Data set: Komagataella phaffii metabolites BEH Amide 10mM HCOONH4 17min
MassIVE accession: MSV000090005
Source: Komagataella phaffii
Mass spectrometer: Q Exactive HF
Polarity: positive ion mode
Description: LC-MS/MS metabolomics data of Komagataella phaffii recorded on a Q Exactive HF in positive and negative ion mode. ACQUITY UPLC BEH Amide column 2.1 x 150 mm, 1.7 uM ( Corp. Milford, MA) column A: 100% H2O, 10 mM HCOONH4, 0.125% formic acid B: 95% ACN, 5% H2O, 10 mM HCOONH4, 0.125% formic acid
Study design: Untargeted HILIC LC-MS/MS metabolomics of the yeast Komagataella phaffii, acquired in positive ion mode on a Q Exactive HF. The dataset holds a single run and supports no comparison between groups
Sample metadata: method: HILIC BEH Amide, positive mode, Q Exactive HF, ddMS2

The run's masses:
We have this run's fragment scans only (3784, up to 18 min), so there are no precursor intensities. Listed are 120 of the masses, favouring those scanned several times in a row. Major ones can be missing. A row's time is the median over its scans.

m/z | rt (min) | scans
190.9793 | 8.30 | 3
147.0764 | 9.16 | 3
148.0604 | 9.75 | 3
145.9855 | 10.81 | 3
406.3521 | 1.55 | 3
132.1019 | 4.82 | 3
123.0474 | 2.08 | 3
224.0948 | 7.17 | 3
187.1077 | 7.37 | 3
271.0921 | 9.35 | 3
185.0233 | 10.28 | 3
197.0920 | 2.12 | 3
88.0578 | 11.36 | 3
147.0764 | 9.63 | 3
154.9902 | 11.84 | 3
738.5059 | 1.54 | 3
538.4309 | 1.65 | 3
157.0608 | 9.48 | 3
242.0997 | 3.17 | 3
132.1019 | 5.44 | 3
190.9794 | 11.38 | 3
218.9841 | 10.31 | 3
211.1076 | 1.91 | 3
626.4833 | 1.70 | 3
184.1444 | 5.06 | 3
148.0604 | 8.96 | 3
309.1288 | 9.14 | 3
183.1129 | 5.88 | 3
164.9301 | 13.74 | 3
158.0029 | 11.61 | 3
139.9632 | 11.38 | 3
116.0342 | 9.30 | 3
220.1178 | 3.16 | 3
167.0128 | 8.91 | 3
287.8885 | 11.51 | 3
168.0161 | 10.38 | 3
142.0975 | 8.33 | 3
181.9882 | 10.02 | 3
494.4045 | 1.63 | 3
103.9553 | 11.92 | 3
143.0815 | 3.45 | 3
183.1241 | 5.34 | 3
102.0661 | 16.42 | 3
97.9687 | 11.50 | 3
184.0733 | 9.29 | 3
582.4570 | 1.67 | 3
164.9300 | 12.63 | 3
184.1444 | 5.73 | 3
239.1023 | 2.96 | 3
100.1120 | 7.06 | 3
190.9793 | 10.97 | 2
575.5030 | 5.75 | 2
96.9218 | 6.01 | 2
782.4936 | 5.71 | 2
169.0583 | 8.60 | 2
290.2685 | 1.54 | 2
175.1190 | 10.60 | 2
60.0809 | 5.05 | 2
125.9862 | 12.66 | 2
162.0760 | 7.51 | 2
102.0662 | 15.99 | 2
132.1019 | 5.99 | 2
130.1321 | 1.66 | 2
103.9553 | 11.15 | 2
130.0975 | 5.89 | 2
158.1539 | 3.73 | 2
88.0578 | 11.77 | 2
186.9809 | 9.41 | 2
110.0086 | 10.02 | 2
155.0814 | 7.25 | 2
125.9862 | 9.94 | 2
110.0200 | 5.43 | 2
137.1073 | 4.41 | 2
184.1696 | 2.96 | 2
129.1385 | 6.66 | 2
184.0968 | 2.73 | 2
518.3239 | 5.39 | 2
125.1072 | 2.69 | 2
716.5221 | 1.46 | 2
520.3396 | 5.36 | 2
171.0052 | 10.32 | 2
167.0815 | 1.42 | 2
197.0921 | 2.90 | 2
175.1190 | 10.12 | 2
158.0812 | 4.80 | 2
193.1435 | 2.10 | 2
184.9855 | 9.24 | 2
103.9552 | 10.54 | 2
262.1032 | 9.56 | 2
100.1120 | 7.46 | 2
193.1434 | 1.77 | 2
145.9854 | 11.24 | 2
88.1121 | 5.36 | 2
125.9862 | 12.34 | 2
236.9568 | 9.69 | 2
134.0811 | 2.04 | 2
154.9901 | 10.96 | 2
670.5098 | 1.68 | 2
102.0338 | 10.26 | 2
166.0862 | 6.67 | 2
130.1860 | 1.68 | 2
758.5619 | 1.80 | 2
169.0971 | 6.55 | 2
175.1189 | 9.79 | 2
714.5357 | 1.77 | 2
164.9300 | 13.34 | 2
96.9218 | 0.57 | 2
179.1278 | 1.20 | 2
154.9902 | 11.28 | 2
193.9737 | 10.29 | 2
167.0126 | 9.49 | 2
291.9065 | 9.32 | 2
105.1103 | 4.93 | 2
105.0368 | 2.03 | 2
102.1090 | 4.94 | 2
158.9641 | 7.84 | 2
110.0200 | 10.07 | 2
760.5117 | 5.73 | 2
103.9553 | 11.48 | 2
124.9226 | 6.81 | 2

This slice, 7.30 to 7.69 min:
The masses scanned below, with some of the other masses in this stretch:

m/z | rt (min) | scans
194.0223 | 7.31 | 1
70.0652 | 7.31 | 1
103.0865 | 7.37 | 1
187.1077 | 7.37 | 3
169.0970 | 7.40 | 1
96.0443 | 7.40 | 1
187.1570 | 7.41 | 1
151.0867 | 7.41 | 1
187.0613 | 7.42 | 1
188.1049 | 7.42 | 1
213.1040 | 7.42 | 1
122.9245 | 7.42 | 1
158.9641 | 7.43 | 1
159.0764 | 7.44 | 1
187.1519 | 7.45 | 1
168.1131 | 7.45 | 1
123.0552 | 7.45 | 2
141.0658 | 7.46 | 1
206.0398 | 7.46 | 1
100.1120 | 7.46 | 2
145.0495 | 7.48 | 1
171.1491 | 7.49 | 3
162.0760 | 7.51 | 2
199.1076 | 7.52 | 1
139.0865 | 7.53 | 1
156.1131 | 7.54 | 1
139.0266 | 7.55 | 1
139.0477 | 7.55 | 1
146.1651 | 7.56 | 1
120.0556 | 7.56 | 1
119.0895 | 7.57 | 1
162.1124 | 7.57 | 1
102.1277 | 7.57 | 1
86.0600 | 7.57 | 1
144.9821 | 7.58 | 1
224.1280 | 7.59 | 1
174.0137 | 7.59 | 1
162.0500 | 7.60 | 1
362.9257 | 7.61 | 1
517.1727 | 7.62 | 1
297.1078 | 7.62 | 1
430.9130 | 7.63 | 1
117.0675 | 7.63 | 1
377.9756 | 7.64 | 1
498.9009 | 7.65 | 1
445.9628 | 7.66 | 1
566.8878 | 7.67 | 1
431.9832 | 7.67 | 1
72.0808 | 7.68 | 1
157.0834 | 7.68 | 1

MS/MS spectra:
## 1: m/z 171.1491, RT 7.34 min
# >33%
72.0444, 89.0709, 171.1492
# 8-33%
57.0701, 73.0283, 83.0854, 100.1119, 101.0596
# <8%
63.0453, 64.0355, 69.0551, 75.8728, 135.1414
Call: C9H19N2O+; most likely C9H18N2O as [M+H]+. No structure assigned. Estimated probability 0.95.
Candidates for C9H18N2O [M+H]+, with the chance of each:
  3-Cyclohexyl-1,1-dimethylurea, CN(C)C(=O)NC1CCCCC1, p=0.35
  not listed, p=0.65

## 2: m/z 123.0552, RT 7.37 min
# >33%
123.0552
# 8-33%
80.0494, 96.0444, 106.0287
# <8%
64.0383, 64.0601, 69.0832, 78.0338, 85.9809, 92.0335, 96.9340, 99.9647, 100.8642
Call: Neutral losses: NH3 to 106.0287, HCN to 96.0444, HNCO to 80.0494, CH3NO to 78.0338. [M+H]+ of C6H6N2O, probably Nicotinamide, NC(=O)c1cccnc1. Estimated probability 0.87.
Candidates for C6H6N2O [M+H]+, with the chance of each:
  Nicotinamide, NC(=O)c1cccnc1, p=0.87
  not listed, p=0.13

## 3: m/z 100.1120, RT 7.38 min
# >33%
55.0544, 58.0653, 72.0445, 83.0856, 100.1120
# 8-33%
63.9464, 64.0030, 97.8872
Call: Fragments: 83.0856 C6H11+, 58.0653 C3H8N+, 55.0544 C4H7+. C6H14N+; most likely C6H13N as [M+H]+. No structure assigned. Estimated probability 0.95.
Candidates for C6H13N [M+H]+, with the chance of each:
  Cyclohexylamine, NC1CCCCC1, p=0.16
  not listed, p=0.84

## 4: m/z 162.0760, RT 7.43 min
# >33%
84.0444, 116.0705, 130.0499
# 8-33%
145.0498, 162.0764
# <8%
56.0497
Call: Glutamic acid gamma methyl ester, C6H11NO4, [M+H]+, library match (level 2). SMILES C(N)(CCC(=O)OC)C(=O)O

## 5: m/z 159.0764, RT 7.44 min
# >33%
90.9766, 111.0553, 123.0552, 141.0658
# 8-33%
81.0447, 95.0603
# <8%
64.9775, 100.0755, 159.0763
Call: Neutral losses: H2O to 141.0658, 2 H2O to 123.0552, CH2O2 + H2O to 95.0603. Fragments: 141.0658 C6H9N2O2+, 123.0552 C6H7N2O+, 111.0553 C5H7N2O+. [M+H]+ of C6H10N2O3, probably 1-(1H-imidazol-4-yl)propane-1,2,3-triol, OCC(O)C(O)c1c[nH]cn1. Estimated probability 0.72. Class: Azoles.
Candidates for C6H10N2O3 [M+H]+, with the chance of each:
  1-(1H-imidazol-4-yl)propane-1,2,3-triol, OCC(O)C(O)c1c[nH]cn1, p=0.72
  not listed, p=0.28

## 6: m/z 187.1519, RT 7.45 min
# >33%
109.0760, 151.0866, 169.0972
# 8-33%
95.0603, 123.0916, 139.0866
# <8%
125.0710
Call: No confident match or formula.

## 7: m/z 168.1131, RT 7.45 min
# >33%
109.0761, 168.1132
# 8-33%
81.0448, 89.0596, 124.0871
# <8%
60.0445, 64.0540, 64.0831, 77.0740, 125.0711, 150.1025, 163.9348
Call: Fragment formulas: 124.0871 C6H10N3+, 109.0761 C6H9N2+. C8H14N3O+; most likely C8H13N3O as [M+H]+. No structure assigned. Estimated probability 0.94.
Candidates for C8H13N3O [M+H]+, with the chance of each:
  N-[2-(methylamino)ethyl]-N-(1H-pyrrol-3-yl)formamide, CNCCN(C=O)c1cc[nH]c1, p=0.12
  2-amino-3-(5-methylpyrimidin-2-yl)propan-1-ol, Cc1cnc(CC(N)CO)nc1, p=0.05
  not listed, p=0.83

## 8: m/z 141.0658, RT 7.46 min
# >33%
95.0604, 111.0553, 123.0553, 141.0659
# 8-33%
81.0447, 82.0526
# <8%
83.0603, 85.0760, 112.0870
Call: Appears at about the same time as scan 5, and together they fit one molecule, C6H10N2O3, as [M+H]+ there and [M+H-H2O]+ here. So this ion is probably C6H9N2O2+.

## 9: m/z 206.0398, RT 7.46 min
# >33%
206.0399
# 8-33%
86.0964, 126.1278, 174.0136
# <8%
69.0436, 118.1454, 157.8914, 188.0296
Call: Elutes with scan 4, and the two masses fit one molecule, C6H11NO4, as [M+H]+ there and [M+2Na-H]+ here. Going by this scan only: Neutral losses: H2O to 188.0296, CH4O to 174.0136.

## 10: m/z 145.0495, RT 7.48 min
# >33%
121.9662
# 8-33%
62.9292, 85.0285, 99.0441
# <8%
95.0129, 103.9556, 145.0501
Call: Appears at about the same time as scan 4, and together they fit one molecule, C6H11NO4, as [M+H]+ there and [M+H-NH3]+ here. The ion is then C6H9O4+.

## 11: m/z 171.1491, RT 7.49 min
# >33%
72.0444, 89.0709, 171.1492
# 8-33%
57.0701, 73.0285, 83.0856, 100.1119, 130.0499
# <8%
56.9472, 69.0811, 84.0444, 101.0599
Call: Fragment formulas: 100.1119 C6H14N+, 89.0709 C3H9N2O+, 72.0444 C3H6NO+, 57.0701 C4H9+. C9H19N2O+; most likely C9H18N2O as [M+H]+. No structure assigned. Estimated probability 0.95.
Candidates for C9H18N2O [M+H]+, with the chance of each:
  3-Cyclohexyl-1,1-dimethylurea, CN(C)C(=O)NC1CCCCC1, p=0.15
  not listed, p=0.85

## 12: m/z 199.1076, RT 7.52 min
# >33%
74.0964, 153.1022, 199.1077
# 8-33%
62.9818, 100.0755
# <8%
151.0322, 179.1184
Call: Assigned product ions: 153.1022 C8H13N2O+, 100.0755 C5H10NO+, 74.0964 C4H12N+. C9H15N2O3+; most likely C9H14N2O3 as [M+H]+. No structure assigned. Estimated probability 0.80.

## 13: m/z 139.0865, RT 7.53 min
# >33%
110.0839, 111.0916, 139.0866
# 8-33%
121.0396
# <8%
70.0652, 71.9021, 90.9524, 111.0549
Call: Ion formula C7H11N2O+; adduct and structure open. Estimated probability 0.99.

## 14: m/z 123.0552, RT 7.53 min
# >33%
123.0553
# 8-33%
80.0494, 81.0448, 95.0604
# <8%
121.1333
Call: Neutral losses: CO to 95.0604, C2H2O to 81.0448, HNCO to 80.0494. C6H7N2O+; most likely C6H6N2O as [M+H]+. No structure assigned. Estimated probability 0.86.

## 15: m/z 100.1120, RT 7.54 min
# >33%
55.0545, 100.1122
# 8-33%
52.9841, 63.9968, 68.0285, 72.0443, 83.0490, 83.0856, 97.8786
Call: Neutral losses: NH3 to 83.0856, C2H7N to 55.0545. Ion formula C6H14N+; adduct and structure open.

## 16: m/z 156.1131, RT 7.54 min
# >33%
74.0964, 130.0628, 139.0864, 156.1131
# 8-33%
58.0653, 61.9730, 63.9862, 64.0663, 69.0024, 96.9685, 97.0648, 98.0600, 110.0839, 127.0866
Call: Neutral losses: NH3 to 139.0864. C7H14N3O+; most likely C7H13N3O as [M+H]+. No structure assigned. Estimated probability 0.85.

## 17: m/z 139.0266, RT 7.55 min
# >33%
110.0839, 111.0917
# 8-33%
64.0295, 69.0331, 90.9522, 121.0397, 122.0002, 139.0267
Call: Neutral losses: NH3 to 122.0002. Small ions: 69.0331 C4H5O+.

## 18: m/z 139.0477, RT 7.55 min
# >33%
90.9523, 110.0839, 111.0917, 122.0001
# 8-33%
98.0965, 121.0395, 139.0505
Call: Unassigned.

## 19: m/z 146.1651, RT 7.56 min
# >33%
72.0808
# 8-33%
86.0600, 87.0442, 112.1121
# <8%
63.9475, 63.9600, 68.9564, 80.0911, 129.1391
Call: [M+H]+ of C7H19N3, probably spermidine, NCCCCNCCCN. Estimated probability 0.85.
Candidates for C7H19N3 [M+H]+, with the chance of each:
  spermidine, NCCCCNCCCN, p=0.85
  not listed, p=0.15

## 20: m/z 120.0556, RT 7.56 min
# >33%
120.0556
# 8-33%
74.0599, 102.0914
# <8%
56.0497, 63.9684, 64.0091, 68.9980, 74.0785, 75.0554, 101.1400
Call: Tentative composition C6H6N3+. This spectrum alone may not be enough to confirm it.

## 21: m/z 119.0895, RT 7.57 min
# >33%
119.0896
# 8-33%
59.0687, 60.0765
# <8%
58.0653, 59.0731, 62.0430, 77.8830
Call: Neutral losses: C2H4O2 to 59.0687.

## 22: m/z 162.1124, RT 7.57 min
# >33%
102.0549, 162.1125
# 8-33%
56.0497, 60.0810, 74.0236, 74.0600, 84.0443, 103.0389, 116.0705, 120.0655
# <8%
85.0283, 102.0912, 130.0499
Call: Ion formula C7H16NO3+; adduct and structure open. Estimated probability 1.00.

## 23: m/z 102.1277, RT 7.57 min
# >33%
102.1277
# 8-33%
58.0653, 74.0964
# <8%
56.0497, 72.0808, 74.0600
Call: Fragment formulas: 74.0964 C4H12N+, 72.0808 C4H10N+, 58.0653 C3H8N+. C6H16N+; most likely C6H15N as [M+H]+. No structure assigned. Estimated probability 0.92.
Candidates for C6H15N [M+H]+, with the chance of each:
  Triethylamine, CCN(CC)CC, p=0.45
  not listed, p=0.55

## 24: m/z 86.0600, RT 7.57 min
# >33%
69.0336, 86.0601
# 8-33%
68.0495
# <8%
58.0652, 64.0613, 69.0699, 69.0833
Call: Ion formula C4H8NO+; adduct and structure open. Estimated probability 1.00.

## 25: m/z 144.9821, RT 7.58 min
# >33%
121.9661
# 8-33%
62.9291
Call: Reads as inorganic or metal-containing ion. Estimated probability 0.65.

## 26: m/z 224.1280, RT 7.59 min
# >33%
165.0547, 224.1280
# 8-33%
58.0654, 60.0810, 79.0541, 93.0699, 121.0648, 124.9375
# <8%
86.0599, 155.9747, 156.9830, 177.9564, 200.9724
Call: Ion formula C12H18NO3+; adduct and structure open. Estimated probability 1.00.

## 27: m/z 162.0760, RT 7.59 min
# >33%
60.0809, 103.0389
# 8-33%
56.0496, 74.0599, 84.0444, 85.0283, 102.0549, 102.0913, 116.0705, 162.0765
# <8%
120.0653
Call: Neutral losses: CH2O2 to 116.0705, C2H4O2 to 102.0549. [M+H]+ of C6H11NO4; best candidate, uncertain: Glutamic acid gamma methyl ester, COC(=O)CCC(N)C(=O)O. Estimated probability 0.66.
Candidates for C6H11NO4 [M+H]+, with the chance of each:
  Glutamic acid gamma methyl ester, COC(=O)CCC(N)C(=O)O, p=0.66
  methyl glutamate, COC(=O)C(N)CCC(=O)O, p=0.03
  not listed, p=0.31

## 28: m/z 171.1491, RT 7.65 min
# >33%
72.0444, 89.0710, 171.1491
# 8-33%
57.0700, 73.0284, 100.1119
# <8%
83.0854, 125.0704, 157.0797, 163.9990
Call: C9H19N2O+; most likely C9H18N2O as [M+H]+. No structure assigned. Estimated probability 0.96.
Candidates for C9H18N2O [M+H]+, with the chance of each:
  3-Cyclohexyl-1,1-dimethylurea, CN(C)C(=O)NC1CCCCC1, p=0.36
  not listed, p=0.64

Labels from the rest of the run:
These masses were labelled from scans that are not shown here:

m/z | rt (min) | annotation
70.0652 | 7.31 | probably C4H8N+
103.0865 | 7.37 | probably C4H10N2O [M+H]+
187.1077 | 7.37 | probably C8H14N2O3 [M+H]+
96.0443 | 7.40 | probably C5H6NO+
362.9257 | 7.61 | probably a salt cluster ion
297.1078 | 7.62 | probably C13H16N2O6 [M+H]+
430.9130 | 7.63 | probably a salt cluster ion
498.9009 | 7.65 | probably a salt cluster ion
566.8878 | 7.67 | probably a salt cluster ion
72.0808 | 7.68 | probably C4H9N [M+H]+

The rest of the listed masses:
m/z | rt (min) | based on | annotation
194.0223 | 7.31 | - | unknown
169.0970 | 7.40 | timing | probably [M+H-H2O]+ of the molecule that gives 187.1077 (C8H14N2O3)
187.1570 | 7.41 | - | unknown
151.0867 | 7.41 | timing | probably [M+H-2H2O]+ of the molecule that gives 187.1077 (C8H14N2O3)
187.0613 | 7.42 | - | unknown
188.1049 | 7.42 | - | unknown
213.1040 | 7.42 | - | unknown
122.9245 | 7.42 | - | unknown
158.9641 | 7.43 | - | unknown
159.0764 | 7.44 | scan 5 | likely 1-(1H-imidazol-4-yl)propane-1,2,3-triol, C6H10N2O3 [M+H]+
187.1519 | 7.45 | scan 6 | unknown
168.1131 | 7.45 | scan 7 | probably C8H13N3O [M+H]+
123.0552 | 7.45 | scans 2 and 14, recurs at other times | likely Nicotinamide, C6H6N2O [M+H]+ (perhaps background, or a peak's tail)
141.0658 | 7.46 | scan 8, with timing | probably [M+H-H2O]+ of the molecule that gives 159.0764 (likely 1-(1H-imidazol-4-yl)propane-1,2,3-triol)
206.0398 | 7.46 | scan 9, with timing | probably [M+2Na-H]+ of the molecule that gives 162.0760 (putatively Glutamic acid gamma methyl ester)
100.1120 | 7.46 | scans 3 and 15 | probably C6H13N [M+H]+
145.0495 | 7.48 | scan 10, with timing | probably [M+H-NH3]+ of the molecule that gives 162.0760 (putatively Glutamic acid gamma methyl ester)
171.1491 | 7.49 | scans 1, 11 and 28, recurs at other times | probably C9H18N2O [M+H]+ (perhaps background, or a peak's tail)
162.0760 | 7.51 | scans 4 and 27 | putatively Glutamic acid gamma methyl ester, C6H11NO4 [M+H]+
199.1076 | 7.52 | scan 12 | probably C9H14N2O3 [M+H]+
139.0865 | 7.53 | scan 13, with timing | probably [M+H-NH3]+ of the molecule that gives 156.1131 (C7H13N3O)
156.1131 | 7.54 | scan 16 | probably C7H13N3O [M+H]+
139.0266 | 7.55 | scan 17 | unknown
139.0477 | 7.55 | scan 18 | unknown
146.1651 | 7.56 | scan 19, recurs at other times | likely spermidine, C7H19N3 [M+H]+ (perhaps background, or a peak's tail)
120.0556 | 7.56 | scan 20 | tentatively C6H6N3+
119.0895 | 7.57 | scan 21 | unknown
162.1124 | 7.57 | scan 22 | C7H16NO3+
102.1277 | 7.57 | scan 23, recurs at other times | probably C6H15N [M+H]+ (perhaps background, or a peak's tail)
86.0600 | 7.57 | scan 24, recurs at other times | C4H8NO+ (perhaps background, or a peak's tail)
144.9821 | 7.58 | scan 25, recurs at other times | probably an inorganic or metal-containing ion (perhaps background, or a peak's tail)
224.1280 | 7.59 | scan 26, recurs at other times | C12H18NO3+ (perhaps background, or a peak's tail)
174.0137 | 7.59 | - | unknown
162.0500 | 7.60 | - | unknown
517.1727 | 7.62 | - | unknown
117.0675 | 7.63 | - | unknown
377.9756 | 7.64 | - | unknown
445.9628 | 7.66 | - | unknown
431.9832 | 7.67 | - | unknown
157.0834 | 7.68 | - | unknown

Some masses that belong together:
- At 7.37 min, 3 masses probably come from one molecule, C8H14N2O3: 187.1077 [M+H]+, 169.0970 [M+H-H2O]+ and 151.0867 [M+H-2H2O]+.
- At 7.44 min, 2 masses probably come from one molecule, likely 1-(1H-imidazol-4-yl)propane-1,2,3-triol (C6H10N2O3): 159.0764 [M+H]+ and 141.0658 [M+H-H2O]+.
- At 7.51 min, 3 masses probably come from one molecule, putatively Glutamic acid gamma methyl ester (C6H11NO4): 162.0760 [M+H]+, 206.0398 [M+2Na-H]+ and 145.0495 [M+H-NH3]+.
- At 7.54 min, 2 masses probably come from one molecule, C7H13N3O: 156.1131 [M+H]+ and 139.0865 [M+H-NH3]+.